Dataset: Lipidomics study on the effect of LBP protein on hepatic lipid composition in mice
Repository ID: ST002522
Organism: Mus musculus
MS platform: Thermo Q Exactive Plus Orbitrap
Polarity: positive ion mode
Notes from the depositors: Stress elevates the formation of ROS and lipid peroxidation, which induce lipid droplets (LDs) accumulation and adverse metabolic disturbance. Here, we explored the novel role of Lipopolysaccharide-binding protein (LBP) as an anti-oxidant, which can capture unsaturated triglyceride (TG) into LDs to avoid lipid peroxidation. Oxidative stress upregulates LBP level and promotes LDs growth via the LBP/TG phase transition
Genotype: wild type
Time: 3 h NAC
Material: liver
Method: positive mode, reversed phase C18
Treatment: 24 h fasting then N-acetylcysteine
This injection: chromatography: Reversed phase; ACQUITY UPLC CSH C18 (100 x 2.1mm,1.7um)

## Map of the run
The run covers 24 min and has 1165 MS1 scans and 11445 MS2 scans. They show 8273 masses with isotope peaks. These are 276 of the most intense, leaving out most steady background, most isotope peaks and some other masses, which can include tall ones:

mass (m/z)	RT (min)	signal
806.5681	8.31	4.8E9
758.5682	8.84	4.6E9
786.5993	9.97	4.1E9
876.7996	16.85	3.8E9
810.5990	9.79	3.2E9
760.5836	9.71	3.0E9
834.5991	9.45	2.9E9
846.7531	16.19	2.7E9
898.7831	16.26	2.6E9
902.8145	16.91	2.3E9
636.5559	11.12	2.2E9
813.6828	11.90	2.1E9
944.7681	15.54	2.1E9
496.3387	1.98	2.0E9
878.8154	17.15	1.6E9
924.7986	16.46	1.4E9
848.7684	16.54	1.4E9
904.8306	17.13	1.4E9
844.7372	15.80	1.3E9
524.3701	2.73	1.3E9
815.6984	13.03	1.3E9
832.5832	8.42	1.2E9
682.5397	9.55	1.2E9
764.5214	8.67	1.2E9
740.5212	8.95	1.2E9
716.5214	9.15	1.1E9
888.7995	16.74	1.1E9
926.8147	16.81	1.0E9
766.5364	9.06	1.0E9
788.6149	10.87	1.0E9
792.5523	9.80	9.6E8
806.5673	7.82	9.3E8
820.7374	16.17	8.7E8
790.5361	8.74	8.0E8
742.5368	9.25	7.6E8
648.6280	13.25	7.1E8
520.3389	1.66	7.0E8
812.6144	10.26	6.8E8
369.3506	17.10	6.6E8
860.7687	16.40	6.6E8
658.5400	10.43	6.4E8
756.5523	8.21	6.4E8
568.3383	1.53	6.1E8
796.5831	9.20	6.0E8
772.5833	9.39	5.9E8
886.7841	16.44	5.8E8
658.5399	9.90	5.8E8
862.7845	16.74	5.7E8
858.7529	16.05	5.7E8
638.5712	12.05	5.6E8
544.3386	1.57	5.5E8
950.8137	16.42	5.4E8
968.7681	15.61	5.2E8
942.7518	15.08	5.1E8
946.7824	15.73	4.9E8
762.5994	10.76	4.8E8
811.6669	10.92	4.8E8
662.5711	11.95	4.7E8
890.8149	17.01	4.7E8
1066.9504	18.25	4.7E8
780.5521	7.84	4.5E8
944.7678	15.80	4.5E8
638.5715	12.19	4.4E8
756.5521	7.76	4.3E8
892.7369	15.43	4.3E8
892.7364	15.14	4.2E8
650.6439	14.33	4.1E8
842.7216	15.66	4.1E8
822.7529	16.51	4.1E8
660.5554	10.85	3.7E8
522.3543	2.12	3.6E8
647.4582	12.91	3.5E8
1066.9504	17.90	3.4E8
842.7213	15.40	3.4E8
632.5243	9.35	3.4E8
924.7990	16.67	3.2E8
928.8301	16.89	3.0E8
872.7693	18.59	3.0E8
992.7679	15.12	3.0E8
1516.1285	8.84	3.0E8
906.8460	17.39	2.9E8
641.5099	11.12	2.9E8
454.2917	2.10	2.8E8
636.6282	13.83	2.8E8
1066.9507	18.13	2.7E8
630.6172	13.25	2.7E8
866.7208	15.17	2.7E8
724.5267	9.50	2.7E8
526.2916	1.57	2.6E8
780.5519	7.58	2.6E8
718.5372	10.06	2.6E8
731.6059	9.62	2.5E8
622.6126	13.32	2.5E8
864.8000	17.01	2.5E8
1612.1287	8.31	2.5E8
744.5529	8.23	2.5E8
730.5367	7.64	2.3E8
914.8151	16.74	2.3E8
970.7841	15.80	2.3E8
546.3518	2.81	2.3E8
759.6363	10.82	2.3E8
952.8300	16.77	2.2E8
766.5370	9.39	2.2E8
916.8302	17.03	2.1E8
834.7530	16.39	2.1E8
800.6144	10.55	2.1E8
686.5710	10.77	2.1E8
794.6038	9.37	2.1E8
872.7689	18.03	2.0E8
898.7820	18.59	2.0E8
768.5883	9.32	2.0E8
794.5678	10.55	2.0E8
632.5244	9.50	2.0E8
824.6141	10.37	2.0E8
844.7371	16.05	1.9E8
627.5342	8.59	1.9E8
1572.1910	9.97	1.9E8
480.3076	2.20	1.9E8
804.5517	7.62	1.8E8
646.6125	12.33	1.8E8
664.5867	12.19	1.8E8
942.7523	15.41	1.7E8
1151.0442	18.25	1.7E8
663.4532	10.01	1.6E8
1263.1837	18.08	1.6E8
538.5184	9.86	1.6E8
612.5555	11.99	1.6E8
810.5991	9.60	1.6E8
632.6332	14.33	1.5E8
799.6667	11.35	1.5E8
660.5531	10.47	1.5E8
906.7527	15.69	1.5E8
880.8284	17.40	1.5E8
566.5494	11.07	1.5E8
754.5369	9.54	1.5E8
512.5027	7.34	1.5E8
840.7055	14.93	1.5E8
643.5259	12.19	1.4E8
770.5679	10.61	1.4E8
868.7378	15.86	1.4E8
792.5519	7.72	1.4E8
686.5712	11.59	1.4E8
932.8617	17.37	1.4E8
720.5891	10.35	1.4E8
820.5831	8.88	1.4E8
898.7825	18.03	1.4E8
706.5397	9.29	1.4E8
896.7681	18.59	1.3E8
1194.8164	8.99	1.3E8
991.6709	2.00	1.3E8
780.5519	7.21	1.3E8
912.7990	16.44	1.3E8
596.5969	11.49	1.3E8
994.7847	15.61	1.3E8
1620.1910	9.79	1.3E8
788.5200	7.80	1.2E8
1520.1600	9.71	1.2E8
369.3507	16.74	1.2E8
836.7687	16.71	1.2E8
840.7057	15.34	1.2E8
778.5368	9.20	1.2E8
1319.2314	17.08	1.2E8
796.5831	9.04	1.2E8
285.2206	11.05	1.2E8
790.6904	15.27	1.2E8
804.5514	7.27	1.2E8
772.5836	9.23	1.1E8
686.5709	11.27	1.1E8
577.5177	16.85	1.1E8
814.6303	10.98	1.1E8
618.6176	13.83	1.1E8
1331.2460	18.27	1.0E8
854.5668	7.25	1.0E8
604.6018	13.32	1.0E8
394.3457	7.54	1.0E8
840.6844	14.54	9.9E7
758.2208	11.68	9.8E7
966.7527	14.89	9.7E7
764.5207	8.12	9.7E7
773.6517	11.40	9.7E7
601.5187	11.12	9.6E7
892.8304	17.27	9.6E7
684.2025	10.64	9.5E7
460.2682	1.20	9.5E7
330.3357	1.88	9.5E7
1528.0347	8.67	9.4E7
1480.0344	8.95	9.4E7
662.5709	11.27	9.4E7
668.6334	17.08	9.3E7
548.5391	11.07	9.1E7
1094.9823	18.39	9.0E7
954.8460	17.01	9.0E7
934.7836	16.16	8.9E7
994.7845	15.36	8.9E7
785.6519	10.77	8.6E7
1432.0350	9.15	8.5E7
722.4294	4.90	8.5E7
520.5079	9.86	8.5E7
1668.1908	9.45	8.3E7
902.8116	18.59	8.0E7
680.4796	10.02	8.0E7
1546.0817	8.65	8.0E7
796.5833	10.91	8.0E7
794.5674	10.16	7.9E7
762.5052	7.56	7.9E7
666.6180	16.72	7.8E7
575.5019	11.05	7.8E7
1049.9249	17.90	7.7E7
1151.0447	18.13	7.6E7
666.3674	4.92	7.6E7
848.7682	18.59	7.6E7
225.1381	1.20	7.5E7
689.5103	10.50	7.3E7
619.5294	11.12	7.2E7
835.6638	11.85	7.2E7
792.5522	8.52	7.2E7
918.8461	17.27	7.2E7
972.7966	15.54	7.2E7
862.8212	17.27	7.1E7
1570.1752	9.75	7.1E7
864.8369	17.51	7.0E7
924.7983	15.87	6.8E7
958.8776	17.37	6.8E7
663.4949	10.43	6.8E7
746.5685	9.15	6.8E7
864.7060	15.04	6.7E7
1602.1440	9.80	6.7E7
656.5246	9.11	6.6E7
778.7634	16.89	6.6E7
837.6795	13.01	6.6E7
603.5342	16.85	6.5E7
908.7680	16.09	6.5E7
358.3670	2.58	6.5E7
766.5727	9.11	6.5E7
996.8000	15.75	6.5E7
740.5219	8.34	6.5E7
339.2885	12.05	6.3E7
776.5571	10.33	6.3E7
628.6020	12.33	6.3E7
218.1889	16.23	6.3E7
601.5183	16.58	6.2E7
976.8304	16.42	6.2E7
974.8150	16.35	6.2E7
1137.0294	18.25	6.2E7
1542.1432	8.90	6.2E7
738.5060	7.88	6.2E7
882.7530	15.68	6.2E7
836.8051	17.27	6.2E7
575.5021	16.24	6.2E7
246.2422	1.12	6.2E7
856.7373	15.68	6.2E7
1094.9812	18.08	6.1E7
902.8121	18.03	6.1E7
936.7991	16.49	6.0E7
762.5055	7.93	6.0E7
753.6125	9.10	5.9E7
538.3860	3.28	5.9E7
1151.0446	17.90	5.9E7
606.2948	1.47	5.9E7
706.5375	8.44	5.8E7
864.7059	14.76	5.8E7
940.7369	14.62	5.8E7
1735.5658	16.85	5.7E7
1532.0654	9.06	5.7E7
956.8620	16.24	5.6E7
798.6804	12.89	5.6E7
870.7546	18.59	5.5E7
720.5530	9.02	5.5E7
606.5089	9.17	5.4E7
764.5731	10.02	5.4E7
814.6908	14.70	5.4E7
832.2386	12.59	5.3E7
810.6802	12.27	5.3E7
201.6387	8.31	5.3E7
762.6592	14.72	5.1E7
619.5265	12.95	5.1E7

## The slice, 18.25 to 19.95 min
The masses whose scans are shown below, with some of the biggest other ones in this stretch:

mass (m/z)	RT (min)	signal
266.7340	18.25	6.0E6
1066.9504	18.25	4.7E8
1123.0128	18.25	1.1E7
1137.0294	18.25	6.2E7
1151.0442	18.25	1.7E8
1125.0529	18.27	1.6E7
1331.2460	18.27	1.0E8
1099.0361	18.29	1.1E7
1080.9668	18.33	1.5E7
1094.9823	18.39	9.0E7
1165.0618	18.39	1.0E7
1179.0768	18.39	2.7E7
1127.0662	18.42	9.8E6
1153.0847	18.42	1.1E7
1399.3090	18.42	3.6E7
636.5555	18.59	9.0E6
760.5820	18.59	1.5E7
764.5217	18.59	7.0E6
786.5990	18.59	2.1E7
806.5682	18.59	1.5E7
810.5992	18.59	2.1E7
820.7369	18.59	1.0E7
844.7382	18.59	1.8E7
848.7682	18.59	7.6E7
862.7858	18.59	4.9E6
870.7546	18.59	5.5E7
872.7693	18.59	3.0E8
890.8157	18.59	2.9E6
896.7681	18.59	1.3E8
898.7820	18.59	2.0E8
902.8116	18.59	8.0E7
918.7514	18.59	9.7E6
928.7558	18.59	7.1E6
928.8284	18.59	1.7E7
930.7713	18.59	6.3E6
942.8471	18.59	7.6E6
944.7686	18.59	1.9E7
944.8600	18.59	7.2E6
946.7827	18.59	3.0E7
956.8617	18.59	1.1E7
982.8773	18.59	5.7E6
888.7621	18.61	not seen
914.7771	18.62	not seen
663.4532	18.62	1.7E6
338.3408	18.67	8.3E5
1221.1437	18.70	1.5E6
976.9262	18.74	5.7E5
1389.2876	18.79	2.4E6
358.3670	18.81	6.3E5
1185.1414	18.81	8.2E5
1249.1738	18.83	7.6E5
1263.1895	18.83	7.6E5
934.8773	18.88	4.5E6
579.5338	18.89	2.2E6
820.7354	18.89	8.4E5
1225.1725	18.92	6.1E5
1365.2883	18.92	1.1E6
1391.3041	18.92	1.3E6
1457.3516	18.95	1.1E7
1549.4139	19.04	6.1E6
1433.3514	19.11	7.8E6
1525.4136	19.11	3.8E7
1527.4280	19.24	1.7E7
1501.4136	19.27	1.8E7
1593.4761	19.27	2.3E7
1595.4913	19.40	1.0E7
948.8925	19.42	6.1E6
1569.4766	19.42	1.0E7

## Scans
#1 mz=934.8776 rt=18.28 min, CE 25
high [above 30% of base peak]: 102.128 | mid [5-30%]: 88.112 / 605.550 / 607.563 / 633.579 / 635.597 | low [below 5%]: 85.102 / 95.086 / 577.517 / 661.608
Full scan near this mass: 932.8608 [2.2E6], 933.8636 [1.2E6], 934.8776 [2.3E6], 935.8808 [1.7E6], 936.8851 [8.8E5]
Ion formula C59H116NO6+; adduct and structure open. (p = 0.98).
Annotated peaks: 85.102 = C6H13+ | 605.550 = C39H73O4+ | 635.597 = C41H79O4+

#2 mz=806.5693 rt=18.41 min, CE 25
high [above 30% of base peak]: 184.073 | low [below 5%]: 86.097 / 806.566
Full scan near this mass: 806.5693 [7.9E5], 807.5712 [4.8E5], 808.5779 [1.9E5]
[M+H]+ of PC 38:6, C46H80NO8P. (p = 0.96).
Annotated peaks: 86.097 = C5H12N+ | 184.073 = C5H15NO4P+ | 806.566 = C46H81NO8P+ precursor

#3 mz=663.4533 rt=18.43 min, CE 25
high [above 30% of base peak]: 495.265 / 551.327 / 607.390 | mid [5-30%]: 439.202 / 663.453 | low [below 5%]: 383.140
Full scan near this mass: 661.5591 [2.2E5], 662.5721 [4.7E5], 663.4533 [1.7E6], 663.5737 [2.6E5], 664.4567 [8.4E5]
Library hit: Tris(2,4-di-tert-butylphenyl)phosphate; C42H63O4P; [M+H]+; CC(C)(C)c1ccc(OP(=O)(Oc2ccc(C(C)(C)C)cc2C(C)(C)C)Oc2ccc(C(C)(C)C)cc2C(C)(C)C)c(C(C)(C)C)c1. No standard was run, so an isomer is possible. (Organic acids and derivatives / Organic phosphoric acids and derivatives).
Annotated peaks: 383.140 = C22H24O4P+ | 439.202 = C26H32O4P+ | 495.265 = C30H40O4P+ (loss of C12H24) | 551.327 = C34H48O4P+ (loss of C8H16) | 607.390 = C38H56O4P+ (loss of C4H8) | 663.453 = C42H64O4P+ precursor

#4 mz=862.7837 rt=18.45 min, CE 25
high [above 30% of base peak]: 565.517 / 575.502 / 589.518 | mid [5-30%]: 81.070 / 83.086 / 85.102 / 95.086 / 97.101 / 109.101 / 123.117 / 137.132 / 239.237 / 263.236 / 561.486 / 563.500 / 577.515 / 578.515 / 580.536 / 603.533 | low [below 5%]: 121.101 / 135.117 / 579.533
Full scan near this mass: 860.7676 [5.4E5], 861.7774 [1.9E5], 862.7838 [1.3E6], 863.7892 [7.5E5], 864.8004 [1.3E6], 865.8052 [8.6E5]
triacylglycerol; TG 51:2; C54H100O6; [M+NH4]+. Only the total of carbons and double bonds is known.
Annotated peaks: 81.070 = C6H9+ | 83.086 = C6H11+ | 85.102 = C6H13+ | 95.086 = C7H11+ | 97.101 = C7H13+ | 109.101 = C8H13+ | 121.101 = C9H13+ | 123.117 = C9H15+ | 135.117 = C10H15+ | 137.132 = C10H17+ | 239.237 = C16H31O+ | 575.502 = C37H67O4+ | 578.515 = C36H68NO4+ | 589.518 = C38H69O4+ | 603.533 = C39H71O4+

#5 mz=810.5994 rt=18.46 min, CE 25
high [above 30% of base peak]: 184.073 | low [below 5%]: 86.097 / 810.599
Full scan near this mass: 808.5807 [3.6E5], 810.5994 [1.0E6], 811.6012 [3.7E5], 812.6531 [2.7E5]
Level 3: PC 38:4 | C46H84NO8P | [M+H]+. Only the total of carbons and double bonds is known.
Annotated peaks: 86.097 = C5H12N+ | 184.073 = C5H15NO4P+ | 810.599 = C46H85NO8P+ precursor

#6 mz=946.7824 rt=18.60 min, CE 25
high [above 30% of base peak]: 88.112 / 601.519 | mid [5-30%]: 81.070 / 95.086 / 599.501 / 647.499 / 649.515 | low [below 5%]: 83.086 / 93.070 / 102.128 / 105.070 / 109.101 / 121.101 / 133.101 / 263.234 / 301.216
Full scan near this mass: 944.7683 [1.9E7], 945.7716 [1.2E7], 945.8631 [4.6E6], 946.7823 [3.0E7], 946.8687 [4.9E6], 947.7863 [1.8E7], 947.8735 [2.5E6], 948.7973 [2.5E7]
Ion formula C59H105NNaO6+; adduct and structure open. This ion alone may not settle the call. (p = 0.94).
Annotated peaks: 81.070 = C6H9+ | 88.112 = C5H14N+ | 95.086 = C7H11+ | 109.101 = C8H13+ | 121.101 = C9H13+ | 263.234 = C16H32NaO+ | 599.501 = C37H68NaO4+ | 649.515 = C41H70NaO4+

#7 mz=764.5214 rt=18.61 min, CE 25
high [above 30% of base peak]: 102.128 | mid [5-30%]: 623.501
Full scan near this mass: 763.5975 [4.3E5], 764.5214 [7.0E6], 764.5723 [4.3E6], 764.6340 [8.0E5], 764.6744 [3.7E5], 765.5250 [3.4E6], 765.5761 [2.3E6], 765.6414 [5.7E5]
Tentative composition C43H75NO8P+. The call may need more than this one scan. (p = 0.84).
Annotated peaks: 102.128 = C6H16N+

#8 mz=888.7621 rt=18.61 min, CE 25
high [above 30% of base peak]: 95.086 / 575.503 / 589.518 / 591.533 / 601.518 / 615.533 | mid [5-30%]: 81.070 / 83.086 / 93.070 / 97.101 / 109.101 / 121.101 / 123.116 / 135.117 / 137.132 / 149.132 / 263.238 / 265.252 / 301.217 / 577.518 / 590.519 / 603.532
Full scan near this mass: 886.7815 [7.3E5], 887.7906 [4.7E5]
Low-mass fragments fit 149.132 C11H17+, 137.132 C10H17+, 135.117 C10H15+, 123.116 C9H15+, 121.101 C9H13+, 109.101 C8H13+, 97.101 C7H13+, 95.086 C7H11+, 93.070 C7H9+, 83.086 C6H11+, 81.070 C6H9+.

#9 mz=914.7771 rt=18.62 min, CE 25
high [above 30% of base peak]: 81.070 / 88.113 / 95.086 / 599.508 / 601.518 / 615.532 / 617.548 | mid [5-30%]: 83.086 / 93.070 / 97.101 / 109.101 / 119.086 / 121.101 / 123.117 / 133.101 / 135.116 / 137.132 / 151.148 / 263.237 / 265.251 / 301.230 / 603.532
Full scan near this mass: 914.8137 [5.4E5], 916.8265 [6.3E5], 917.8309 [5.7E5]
Low-mass fragments fit 151.148 C11H19+, 137.132 C10H17+, 135.116 C10H15+, 133.101 C10H13+, 123.117 C9H15+, 119.086 C9H11+, 109.101 C8H13+, 97.101 C7H13+, 95.086 C7H11+, 93.070 C7H9+, 88.113 C5H14N+, 83.086 C6H11+, 81.070 C6H9+.

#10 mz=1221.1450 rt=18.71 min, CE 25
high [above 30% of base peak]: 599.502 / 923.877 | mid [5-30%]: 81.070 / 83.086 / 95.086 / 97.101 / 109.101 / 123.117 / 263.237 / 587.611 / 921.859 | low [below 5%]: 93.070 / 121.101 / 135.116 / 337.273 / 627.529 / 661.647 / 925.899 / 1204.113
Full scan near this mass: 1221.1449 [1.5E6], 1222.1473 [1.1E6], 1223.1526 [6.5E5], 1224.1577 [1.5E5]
Low-mass fragments fit 123.117 C9H15+, 109.101 C8H13+, 97.101 C7H13+, 95.086 C7H11+, 83.086 C6H11+, 81.070 C6H9+.

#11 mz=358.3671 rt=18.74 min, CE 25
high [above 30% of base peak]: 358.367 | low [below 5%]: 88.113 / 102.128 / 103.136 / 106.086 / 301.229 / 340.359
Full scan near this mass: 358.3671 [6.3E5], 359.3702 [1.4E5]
Tentative composition C22H48NO2+. (p = 0.80).
Annotated peaks: 340.359 = C22H46NO+ (loss of H2O) | 358.367 = C22H48NO2+ precursor

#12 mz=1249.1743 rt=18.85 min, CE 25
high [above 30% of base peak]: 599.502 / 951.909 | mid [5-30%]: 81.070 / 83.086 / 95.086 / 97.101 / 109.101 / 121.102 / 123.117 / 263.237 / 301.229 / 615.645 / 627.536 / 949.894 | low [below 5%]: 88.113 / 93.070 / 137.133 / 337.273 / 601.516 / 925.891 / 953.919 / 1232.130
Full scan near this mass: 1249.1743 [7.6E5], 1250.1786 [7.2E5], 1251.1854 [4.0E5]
Low-mass fragments fit 123.117 C9H15+, 121.102 C9H13+, 109.101 C8H13+, 97.101 C7H13+, 95.086 C7H11+, 83.086 C6H11+, 81.070 C6H9+.

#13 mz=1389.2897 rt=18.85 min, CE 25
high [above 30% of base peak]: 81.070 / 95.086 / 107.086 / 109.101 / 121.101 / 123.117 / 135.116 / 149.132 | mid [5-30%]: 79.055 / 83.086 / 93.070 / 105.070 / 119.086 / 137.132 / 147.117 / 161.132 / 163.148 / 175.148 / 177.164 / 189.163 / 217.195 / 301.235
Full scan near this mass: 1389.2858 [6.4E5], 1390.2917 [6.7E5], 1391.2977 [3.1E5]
Low-mass fragments fit 161.132 C12H17+, 147.117 C11H15+, 137.132 C10H17+, 135.116 C10H15+, 123.117 C9H15+, 121.101 C9H13+, 119.086 C9H11+, 109.101 C8H13+, 107.086 C8H11+, 105.070 C8H9+, 95.086 C7H11+, 93.070 C7H9+, 83.086 C6H11+, 81.070 C6H9+, 79.055 C6H7+.

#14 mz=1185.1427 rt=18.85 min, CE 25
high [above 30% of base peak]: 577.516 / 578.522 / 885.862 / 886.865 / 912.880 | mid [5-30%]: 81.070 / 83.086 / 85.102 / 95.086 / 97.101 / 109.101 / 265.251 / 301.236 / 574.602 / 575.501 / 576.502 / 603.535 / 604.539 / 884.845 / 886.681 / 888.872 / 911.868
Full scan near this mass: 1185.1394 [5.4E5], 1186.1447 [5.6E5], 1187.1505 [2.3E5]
Tentative composition C77H150NO6+.

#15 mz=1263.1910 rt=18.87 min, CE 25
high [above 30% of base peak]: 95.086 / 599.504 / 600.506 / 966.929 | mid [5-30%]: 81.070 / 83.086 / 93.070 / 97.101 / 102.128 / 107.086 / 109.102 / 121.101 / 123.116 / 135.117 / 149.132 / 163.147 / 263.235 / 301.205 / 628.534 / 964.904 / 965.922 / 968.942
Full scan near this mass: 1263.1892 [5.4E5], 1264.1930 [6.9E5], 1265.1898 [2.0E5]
Low-mass fragments fit 135.117 C10H15+, 123.116 C9H15+, 121.101 C9H13+, 109.102 C8H13+, 107.086 C8H11+, 102.128 C6H16N+, 97.101 C7H13+, 95.086 C7H11+, 93.070 C7H9+, 83.086 C6H11+, 81.070 C6H9+.

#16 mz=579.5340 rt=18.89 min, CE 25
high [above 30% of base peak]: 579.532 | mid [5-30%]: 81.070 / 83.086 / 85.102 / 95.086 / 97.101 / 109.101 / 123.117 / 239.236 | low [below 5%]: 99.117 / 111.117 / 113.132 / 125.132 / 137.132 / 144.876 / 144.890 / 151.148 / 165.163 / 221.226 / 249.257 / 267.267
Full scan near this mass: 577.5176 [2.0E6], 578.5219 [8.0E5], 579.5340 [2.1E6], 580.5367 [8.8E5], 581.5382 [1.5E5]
Candidate ion formulas, none certain: C37H71O4+, score 0.90. Top candidate: [M+H]+ of C37H70O4. If C37H71O4+: fragment formulas: 151.148 C11H19+, 137.132 C10H17+, 125.132 C9H17+, 123.117 C9H15+, 113.132 C8H17+, 111.117 C8H15+, 109.101 C8H13+, 99.117 C7H15+, 97.101 C7H13+, 95.086 C7H11+, 85.102 C6H13+, 83.086 C6H11+, 81.070 C6H9+.

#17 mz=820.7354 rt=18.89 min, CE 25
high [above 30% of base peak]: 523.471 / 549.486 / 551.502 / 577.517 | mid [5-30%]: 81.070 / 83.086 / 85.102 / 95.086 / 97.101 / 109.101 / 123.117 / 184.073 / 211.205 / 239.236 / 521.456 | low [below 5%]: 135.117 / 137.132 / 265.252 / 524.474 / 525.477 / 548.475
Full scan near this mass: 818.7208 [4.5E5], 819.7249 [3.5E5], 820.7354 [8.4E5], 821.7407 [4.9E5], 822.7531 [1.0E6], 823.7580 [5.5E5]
Ion formula C51H98NO6+; adduct and structure open.

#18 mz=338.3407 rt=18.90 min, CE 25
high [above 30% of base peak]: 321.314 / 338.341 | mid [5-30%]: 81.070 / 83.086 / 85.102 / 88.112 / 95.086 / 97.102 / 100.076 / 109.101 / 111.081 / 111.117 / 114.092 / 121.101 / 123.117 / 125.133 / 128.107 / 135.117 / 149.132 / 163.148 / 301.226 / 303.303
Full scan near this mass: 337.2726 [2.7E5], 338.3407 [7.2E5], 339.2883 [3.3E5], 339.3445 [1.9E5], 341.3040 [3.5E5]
Ion formula C22H44NO+; adduct and structure open. (p = 1.00). Class: Fatty Acyls.
Annotated peaks: 81.070 = C6H9+ | 83.086 = C6H11+ | 85.102 = C6H13+ | 88.112 = C5H14N+ | 95.086 = C7H11+ | 97.102 = C7H13+ | 100.076 = C5H10NO+ | 109.101 = C8H13+ | 111.081 = C7H11O+ | 111.117 = C8H15+ | 114.092 = C6H12NO+ | 121.101 = C9H13+ | 123.117 = C9H15+ | 125.133 = C9H17+ | 128.107 = C7H14NO+ | 135.117 = C10H15+ | 149.132 = C11H17+ | 163.148 = C12H19+ | 338.341 = C22H44NO+ precursor

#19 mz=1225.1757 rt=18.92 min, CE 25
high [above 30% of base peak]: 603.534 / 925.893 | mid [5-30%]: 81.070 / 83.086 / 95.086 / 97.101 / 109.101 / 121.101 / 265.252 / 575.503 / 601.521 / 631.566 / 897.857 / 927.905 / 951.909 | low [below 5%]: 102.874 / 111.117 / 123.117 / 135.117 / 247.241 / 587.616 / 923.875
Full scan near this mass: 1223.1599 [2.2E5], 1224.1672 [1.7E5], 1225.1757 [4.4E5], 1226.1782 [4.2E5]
Low-mass fragments fit 121.101 C9H13+, 109.101 C8H13+, 97.101 C7H13+, 95.086 C7H11+, 83.086 C6H11+, 81.070 C6H9+.

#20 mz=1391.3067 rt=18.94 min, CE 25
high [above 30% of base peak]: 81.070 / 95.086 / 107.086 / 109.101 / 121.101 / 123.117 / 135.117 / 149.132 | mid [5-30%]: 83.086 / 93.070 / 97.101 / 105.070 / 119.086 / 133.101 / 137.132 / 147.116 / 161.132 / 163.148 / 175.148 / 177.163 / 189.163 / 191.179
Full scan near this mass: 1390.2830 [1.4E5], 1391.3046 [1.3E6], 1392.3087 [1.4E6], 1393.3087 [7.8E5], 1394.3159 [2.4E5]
Low-mass fragments fit 163.148 C12H19+, 149.132 C11H17+, 147.116 C11H15+, 137.132 C10H17+, 135.117 C10H15+, 133.101 C10H13+, 123.117 C9H15+, 121.101 C9H13+, 119.086 C9H11+, 109.101 C8H13+, 107.086 C8H11+, 105.070 C8H9+, 97.101 C7H13+, 95.086 C7H11+, 93.070 C7H9+, 83.086 C6H11+, 81.070 C6H9+.

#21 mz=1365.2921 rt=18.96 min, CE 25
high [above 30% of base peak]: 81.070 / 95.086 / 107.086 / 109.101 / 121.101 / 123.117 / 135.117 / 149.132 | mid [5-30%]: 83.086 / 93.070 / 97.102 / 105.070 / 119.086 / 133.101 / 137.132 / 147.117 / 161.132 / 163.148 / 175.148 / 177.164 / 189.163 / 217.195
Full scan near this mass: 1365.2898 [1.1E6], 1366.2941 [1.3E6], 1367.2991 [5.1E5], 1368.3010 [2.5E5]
Low-mass fragments fit 161.132 C12H17+, 149.132 C11H17+, 147.117 C11H15+, 137.132 C10H17+, 135.117 C10H15+, 133.101 C10H13+, 123.117 C9H15+, 121.101 C9H13+, 119.086 C9H11+, 109.101 C8H13+, 107.086 C8H11+, 105.070 C8H9+, 97.102 C7H13+, 95.086 C7H11+, 93.070 C7H9+, 83.086 C6H11+, 81.070 C6H9+.

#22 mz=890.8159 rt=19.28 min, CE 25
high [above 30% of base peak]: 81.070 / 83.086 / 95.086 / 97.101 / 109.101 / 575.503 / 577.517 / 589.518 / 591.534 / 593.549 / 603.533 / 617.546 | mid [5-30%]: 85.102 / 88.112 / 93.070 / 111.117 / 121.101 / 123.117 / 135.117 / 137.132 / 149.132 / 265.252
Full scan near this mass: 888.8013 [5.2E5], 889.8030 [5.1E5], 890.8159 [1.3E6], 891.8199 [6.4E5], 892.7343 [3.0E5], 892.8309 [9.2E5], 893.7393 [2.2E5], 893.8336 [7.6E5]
Ion formula C56H108NO6+; adduct and structure open. (p = 1.00). Class: Glycerolipids.
Annotated peaks: 81.070 = C6H9+ | 83.086 = C6H11+ | 85.102 = C6H13+ | 93.070 = C7H9+ | 95.086 = C7H11+ | 97.101 = C7H13+ | 109.101 = C8H13+ | 111.117 = C8H15+ | 121.101 = C9H13+ | 123.117 = C9H15+ | 135.117 = C10H15+ | 137.132 = C10H17+ | 149.132 = C11H17+ | 575.503 = C37H67O4+ | 589.518 = C38H69O4+ | 591.534 = C38H71O4+ | 593.549 = C38H73O4+

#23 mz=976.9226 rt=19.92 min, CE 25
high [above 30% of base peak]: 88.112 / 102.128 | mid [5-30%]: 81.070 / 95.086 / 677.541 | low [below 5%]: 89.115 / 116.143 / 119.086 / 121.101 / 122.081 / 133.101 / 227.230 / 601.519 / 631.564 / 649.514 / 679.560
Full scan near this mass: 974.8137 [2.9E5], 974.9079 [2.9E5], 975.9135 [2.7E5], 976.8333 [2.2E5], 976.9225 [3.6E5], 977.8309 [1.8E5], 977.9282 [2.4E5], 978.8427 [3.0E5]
Tentative composition C62H122NO6+. The call may need more than this one scan. (p = 0.70).
Annotated peaks: 81.070 = C6H9+ | 95.086 = C7H11+

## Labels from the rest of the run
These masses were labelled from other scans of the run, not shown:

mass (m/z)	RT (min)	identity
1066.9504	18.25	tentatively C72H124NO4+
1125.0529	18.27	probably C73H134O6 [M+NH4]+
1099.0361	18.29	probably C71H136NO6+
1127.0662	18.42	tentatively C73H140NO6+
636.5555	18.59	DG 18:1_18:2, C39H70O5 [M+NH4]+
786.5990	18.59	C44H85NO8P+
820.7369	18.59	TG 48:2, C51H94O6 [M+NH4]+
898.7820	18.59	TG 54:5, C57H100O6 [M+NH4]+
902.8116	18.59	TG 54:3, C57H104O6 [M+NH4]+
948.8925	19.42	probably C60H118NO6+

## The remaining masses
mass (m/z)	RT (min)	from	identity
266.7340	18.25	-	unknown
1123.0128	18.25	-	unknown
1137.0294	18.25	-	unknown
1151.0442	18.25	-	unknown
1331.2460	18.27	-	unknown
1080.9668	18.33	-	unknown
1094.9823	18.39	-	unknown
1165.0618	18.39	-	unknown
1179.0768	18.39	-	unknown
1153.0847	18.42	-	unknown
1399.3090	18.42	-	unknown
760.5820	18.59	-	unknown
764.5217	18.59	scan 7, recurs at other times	tentatively C43H75NO8P+ (perhaps background, or a peak's tail)
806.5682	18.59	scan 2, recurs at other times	PC 38:6, C46H80NO8P [M+H]+ (perhaps background, or a peak's tail)
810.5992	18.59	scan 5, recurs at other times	PC 38:4, C46H84NO8P [M+H]+ (perhaps background, or a peak's tail)
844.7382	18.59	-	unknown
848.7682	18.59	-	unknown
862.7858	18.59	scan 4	TG 51:2, C54H100O6 [M+NH4]+
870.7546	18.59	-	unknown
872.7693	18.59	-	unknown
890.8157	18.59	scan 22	C56H108NO6+
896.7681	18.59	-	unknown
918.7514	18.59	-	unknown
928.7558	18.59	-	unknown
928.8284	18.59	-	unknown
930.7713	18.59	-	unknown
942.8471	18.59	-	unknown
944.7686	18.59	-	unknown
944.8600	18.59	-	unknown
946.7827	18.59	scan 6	probably C59H105NNaO6+
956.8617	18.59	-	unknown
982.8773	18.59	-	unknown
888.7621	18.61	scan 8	unknown
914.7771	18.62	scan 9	unknown
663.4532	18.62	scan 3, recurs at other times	putatively Tris(2,4-di-tert-butylphenyl)phosphate, C42H63O4P [M+H]+, usually a lab contaminant (perhaps background, or a peak's tail)
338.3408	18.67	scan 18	C22H44NO+
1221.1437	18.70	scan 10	unknown
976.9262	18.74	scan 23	tentatively C62H122NO6+
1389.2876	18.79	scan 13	unknown
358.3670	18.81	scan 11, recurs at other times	tentatively C22H48NO2+ (perhaps background, or a peak's tail)
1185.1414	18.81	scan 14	tentatively C77H150NO6+
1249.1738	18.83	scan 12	unknown
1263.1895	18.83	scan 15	unknown
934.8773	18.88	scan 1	C59H116NO6+
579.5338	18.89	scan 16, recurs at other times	unknown (perhaps background, or a peak's tail)
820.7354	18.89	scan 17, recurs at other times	probably C51H98NO6+ (perhaps background, or a peak's tail)
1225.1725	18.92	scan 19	unknown
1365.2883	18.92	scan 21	unknown
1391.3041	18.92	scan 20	unknown
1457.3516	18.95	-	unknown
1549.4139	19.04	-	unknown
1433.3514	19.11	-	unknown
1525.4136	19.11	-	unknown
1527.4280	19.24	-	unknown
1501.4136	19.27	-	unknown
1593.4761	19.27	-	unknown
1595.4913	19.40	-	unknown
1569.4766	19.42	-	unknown